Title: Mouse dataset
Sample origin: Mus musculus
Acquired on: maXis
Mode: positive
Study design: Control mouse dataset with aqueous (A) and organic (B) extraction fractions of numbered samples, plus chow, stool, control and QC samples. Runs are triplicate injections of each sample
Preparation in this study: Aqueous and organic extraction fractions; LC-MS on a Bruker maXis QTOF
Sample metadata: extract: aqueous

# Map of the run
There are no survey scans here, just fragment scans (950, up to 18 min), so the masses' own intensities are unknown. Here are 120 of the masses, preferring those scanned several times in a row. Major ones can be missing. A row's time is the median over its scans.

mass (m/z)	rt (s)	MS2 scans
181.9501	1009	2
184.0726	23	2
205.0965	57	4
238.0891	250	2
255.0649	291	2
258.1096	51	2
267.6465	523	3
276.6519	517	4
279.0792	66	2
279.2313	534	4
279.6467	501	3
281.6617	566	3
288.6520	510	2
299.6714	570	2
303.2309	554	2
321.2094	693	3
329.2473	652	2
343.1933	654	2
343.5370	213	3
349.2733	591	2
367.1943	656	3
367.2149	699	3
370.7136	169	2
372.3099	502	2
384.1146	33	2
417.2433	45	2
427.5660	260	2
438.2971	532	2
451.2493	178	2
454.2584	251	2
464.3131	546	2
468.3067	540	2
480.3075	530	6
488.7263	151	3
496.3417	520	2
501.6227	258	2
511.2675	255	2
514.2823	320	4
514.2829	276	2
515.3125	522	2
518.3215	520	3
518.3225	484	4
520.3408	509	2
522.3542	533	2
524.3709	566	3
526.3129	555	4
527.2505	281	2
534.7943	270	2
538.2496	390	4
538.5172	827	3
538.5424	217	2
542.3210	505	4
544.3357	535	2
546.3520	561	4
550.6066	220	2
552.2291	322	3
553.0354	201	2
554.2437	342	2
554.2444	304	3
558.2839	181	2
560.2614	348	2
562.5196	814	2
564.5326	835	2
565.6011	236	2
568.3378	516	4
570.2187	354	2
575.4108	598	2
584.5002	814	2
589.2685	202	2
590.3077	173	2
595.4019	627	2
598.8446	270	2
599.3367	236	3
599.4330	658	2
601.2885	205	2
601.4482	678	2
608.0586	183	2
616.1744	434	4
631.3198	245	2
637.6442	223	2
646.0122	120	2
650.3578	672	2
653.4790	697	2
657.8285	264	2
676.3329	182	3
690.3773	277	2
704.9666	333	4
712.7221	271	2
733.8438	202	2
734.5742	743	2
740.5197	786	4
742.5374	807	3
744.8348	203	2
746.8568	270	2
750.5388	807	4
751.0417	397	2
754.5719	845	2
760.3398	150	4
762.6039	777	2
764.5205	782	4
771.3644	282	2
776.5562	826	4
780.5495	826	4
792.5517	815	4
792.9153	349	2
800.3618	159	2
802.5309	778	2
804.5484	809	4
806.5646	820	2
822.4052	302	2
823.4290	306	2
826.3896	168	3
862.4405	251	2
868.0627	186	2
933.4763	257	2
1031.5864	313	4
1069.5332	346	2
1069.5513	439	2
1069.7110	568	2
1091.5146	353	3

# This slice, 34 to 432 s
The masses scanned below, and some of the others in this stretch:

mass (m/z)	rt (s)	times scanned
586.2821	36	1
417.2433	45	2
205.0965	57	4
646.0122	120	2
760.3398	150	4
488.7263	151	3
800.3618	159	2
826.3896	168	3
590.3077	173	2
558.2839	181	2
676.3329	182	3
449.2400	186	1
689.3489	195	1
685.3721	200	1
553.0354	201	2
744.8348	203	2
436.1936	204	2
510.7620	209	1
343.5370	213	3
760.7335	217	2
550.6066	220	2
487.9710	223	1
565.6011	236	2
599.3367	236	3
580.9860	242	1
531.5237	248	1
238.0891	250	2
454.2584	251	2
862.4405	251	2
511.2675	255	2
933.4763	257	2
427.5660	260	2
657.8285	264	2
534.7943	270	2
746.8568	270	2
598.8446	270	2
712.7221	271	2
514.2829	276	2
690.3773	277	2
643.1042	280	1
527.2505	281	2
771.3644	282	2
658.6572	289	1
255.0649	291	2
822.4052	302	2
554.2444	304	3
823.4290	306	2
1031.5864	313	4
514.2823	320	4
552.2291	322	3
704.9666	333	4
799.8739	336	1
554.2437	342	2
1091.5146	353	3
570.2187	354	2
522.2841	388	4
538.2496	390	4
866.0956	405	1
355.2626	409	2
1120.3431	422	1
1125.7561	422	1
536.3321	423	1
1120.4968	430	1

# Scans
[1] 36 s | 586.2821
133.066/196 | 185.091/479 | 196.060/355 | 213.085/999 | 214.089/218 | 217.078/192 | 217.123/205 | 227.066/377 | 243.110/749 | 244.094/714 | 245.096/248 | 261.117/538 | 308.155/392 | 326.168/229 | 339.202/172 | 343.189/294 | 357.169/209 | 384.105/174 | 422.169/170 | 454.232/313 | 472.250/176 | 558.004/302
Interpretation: C24H40N7O10+; most likely C24H39N7O10 as [M+H]+. No structure assigned. A better scan would help confirm this. (p = 0.92).
Structure candidates for C24H39N7O10 [M+H]+, most likely first:
- CC(C)CC(NC(=O)C1CCCN1C(=O)C(N)CC(=O)O)C(=O)NC(CCC(N)=O)C(=O)NC(CC(N)=O)C(=O)O (in silico): 10%
- something else: 90%
Peak assignments:
- m/z 133.066 C9H9O+
- m/z 185.091 C8H13N2O3+
- m/z 213.085 C9H13N2O4+
- m/z 217.123 C14H17O2+
- m/z 308.155 C10H22N5O6+

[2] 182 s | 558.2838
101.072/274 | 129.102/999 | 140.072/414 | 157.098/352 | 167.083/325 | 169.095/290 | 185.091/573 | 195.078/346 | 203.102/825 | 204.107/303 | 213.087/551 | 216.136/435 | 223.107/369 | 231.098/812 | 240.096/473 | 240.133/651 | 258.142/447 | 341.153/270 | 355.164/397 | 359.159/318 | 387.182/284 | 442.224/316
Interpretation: Small ions: 140.072 C7H10NO2+, 101.072 C4H9N2O+. Formula: undetermined. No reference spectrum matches.

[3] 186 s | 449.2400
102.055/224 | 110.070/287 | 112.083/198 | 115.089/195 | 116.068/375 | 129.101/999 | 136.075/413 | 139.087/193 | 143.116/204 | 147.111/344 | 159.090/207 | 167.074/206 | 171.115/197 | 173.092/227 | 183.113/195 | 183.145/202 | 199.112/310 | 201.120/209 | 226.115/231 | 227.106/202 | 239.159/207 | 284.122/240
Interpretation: Ion formula probably C22H33N4O6+. This ion alone may not settle the call. (p = 0.53).
Peak assignments:
- m/z 102.055 C4H8NO2+
- m/z 110.070 C5H8N3+
- m/z 136.075 C8H10NO+
- m/z 139.087 C7H11N2O+
- m/z 143.116 C7H15N2O+
- m/z 147.111 C6H15N2O2+
- m/z 159.090 C10H11N2+
- m/z 171.115 C13H15+
- m/z 173.092 C7H13N2O3+
- m/z 183.113 C9H15N2O2+
- m/z 199.112 C14H15O+
- m/z 227.106 C15H15O2+
- m/z 239.159 C9H23N2O5+
- m/z 284.122 C12H18N3O5+

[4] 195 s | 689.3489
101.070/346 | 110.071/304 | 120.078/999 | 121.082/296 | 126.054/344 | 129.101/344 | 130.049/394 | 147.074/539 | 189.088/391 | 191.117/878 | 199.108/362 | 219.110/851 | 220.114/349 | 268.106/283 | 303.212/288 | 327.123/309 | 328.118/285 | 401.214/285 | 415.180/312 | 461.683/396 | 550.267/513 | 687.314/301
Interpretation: Small ions: 147.074 C5H11N2O3+, 101.070 C4H9N2O+. Formula: undetermined. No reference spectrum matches.

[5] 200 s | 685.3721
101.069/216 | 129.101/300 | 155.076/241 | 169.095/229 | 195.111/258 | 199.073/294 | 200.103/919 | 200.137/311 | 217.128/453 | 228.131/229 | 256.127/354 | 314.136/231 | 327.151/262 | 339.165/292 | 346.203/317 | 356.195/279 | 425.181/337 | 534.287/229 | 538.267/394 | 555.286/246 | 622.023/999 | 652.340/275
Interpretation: Small ions: 101.069 C4H9N2O+. Formula: undetermined. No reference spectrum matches.

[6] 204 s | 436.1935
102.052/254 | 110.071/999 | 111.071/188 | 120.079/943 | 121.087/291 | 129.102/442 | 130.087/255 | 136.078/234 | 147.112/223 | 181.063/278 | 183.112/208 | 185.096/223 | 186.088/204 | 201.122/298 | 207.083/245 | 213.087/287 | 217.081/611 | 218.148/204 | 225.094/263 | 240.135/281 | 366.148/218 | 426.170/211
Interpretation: Formula: undetermined. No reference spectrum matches.

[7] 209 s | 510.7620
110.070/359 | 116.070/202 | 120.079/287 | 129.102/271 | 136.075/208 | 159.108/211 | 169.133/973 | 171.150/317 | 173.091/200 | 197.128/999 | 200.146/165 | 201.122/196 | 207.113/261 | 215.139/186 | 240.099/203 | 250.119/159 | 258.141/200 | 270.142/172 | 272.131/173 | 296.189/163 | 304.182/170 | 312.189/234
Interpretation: Small ions: 116.070 C5H10NO2+. Formula: undetermined. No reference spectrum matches.

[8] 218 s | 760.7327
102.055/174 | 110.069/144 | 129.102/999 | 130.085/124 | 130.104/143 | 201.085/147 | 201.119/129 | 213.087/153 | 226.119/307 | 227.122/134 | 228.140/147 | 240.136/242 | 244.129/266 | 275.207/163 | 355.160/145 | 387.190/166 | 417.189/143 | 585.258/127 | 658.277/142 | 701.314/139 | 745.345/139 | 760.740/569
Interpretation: Small ions: 102.055 C4H8NO2+. Formula: undetermined. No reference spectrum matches.

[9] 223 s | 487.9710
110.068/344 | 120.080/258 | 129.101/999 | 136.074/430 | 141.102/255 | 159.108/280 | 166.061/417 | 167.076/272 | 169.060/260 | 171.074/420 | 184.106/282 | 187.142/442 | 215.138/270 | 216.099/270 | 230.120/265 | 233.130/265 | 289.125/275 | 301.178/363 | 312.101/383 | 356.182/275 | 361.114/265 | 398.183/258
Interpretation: Ranked ion formulas (unconfirmed): C15H20BrKN3O4S2+ 0.35. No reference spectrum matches.

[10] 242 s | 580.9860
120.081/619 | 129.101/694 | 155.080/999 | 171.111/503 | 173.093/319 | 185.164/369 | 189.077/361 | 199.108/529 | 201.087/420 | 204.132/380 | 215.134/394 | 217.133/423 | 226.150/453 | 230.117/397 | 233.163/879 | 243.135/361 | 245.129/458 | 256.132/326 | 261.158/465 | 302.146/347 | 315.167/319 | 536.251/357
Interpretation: Small ions: 120.081 C8H10N+. Formula: undetermined. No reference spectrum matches.

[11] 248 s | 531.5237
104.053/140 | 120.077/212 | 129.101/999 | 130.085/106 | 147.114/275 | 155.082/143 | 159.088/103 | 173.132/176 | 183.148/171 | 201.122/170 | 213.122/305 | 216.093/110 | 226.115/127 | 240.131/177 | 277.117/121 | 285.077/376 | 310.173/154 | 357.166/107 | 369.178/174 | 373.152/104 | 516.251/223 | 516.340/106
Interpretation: Formula: undetermined. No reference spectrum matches.

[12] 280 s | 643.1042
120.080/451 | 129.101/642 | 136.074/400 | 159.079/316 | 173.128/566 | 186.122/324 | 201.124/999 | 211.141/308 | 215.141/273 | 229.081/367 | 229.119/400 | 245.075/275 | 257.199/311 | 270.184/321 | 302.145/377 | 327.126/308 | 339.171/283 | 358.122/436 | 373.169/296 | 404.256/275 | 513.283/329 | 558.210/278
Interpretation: Ranked ion formulas (unconfirmed): C20H29N4O16P2+ 0.20. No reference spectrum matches.

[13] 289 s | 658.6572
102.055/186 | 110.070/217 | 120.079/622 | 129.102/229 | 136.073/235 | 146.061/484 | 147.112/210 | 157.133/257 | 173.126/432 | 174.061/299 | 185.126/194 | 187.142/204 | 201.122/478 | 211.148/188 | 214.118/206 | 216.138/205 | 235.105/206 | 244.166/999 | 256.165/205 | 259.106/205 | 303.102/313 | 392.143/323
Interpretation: Small ions: 102.055 C4H8NO2+. Formula: undetermined. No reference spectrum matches.

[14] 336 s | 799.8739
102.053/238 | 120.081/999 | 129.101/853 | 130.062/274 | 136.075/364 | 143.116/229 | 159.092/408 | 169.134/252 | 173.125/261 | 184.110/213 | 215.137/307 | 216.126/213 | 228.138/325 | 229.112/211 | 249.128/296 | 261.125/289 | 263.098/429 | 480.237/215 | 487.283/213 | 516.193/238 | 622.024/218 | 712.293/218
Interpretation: Small ions: 120.081 C8H10N+, 102.053 C4H8NO2+. Formula: undetermined. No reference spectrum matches.

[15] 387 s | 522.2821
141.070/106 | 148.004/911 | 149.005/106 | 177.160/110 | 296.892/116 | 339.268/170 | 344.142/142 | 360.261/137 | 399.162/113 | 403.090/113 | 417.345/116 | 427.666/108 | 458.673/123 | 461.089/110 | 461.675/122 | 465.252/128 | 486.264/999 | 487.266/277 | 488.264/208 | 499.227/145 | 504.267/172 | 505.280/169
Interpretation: [M+Na]+ of C26H45NO6S; a weak lead is Taurodeoxycholic acid, CC(CCC(=O)NCCS(=O)(=O)O)C1CCC2C3CCC4CC(O)CCC4(C)C3CC(O)C12C or something close to it. (p = 0.58). Likely class: Steroids and steroid derivatives.
Structure candidates for C26H45NO6S [M+Na]+, most likely first:
- Taurodeoxycholic acid, CC(CCC(=O)NCCS(=O)(=O)O)C1CCC2C3CCC4CC(O)CCC4(C)C3CC(O)C12C: 28%
- Taurochenodeoxycholic acid, CC(CCC(=O)NCCS(=O)(=O)O)C1CCC2C3C(O)CC4CC(O)CCC4(C)C3CCC12C: 4%
- something else: 68%

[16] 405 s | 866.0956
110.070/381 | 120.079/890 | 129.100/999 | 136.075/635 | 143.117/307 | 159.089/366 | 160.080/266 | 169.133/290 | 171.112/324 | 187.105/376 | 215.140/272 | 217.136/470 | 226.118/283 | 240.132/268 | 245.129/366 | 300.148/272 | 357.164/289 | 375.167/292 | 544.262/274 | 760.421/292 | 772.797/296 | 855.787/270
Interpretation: Formula: undetermined. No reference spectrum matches.

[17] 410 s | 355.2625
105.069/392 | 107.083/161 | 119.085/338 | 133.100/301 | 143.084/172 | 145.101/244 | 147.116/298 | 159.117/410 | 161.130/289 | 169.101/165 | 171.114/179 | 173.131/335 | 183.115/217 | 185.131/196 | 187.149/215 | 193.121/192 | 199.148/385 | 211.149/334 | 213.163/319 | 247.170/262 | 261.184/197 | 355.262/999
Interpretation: Ion formula C24H35O2+; adduct and structure open. (p = 1.00).
Peak assignments:
- m/z 105.069 C8H9+
- m/z 119.085 C9H11+
- m/z 133.100 C10H13+
- m/z 143.084 C11H11+
- m/z 145.101 C11H13+
- m/z 147.116 C11H15+
- m/z 159.117 C12H15+
- m/z 169.101 C13H13+
- m/z 173.131 C13H17+
- m/z 183.115 C14H15+
- m/z 185.131 C14H17+
- m/z 187.149 C14H19+
- m/z 193.121 C12H17O2+
- m/z 199.148 C15H19+
- m/z 211.149 C16H19+
- m/z 213.163 C16H21+
- m/z 247.170 C16H23O2+
- m/z 261.184 C17H25O2+ loss of C7H10
- m/z 355.262 precursor

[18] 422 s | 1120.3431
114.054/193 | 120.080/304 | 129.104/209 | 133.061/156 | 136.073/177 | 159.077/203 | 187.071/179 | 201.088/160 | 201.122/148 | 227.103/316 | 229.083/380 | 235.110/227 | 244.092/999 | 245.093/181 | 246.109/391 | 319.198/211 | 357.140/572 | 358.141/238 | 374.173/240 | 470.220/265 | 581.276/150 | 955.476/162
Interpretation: Formula: undetermined. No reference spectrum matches.

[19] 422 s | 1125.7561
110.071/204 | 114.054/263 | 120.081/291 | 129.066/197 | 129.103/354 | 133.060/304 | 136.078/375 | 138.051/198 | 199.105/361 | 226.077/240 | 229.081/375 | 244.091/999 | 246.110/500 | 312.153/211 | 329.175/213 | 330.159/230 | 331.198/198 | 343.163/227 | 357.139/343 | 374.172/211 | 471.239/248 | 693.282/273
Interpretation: Formula: undetermined. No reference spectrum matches.

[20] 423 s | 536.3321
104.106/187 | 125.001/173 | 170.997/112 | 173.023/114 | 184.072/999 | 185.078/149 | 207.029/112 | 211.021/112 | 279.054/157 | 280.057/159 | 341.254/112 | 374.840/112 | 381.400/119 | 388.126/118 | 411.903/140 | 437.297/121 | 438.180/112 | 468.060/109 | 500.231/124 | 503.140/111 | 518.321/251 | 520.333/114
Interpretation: Tentatively the lipid PC 18:1 (C26H50NO8P, [M+H]+). A better scan would help confirm this. (p = 0.63).
Peak assignments:
- m/z 104.106 C5H14NO+
- m/z 184.072 C5H15NO4P+
- m/z 185.078 C9H13O4+
- m/z 207.029 C10H7O5+
- m/z 518.321 C26H49NO7P+ loss of H2O

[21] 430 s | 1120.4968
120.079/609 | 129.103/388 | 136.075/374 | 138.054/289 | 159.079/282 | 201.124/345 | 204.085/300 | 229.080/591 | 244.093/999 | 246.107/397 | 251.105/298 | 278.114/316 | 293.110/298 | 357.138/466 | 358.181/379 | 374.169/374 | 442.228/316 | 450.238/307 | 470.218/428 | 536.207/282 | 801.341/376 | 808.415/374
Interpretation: Formula: undetermined. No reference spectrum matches.

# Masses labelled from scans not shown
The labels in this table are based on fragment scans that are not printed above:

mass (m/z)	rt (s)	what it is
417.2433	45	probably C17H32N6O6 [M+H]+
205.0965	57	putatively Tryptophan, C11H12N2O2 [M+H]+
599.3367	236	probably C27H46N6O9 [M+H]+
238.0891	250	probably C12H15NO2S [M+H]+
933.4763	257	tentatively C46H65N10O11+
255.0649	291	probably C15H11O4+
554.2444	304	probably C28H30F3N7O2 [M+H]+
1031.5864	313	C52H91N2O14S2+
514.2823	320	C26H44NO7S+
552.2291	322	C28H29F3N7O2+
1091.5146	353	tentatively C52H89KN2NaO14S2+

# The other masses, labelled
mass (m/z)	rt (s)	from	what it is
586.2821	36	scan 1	probably C24H39N7O10 [M+H]+
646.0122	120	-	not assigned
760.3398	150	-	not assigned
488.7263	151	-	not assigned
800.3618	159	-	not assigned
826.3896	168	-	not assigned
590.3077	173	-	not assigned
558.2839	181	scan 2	not assigned
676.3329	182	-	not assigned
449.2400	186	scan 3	tentatively C22H33N4O6+
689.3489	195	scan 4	not assigned
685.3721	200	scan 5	not assigned
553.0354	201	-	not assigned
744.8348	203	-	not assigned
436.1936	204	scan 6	not assigned
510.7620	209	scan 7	not assigned
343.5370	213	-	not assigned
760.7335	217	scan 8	not assigned
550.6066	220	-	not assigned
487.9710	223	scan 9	not assigned
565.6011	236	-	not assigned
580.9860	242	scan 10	not assigned
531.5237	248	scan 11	not assigned
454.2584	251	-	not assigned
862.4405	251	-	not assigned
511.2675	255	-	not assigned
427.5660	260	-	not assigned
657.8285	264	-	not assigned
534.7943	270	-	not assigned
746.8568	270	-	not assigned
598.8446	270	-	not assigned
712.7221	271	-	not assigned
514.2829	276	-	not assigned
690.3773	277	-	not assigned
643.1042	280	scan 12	not assigned
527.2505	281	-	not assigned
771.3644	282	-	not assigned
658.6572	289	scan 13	not assigned
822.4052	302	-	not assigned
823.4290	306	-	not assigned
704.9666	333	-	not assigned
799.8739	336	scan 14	not assigned
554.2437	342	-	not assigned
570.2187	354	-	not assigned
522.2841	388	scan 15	tentatively Taurodeoxycholic acid or an isomer, C26H45NO6S [M+Na]+
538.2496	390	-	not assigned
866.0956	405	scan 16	not assigned
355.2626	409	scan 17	C24H35O2+
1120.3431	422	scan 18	not assigned
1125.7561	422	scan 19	not assigned
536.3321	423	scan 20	tentatively PC 18:1, C26H50NO8P [M+H]+
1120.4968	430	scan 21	not assigned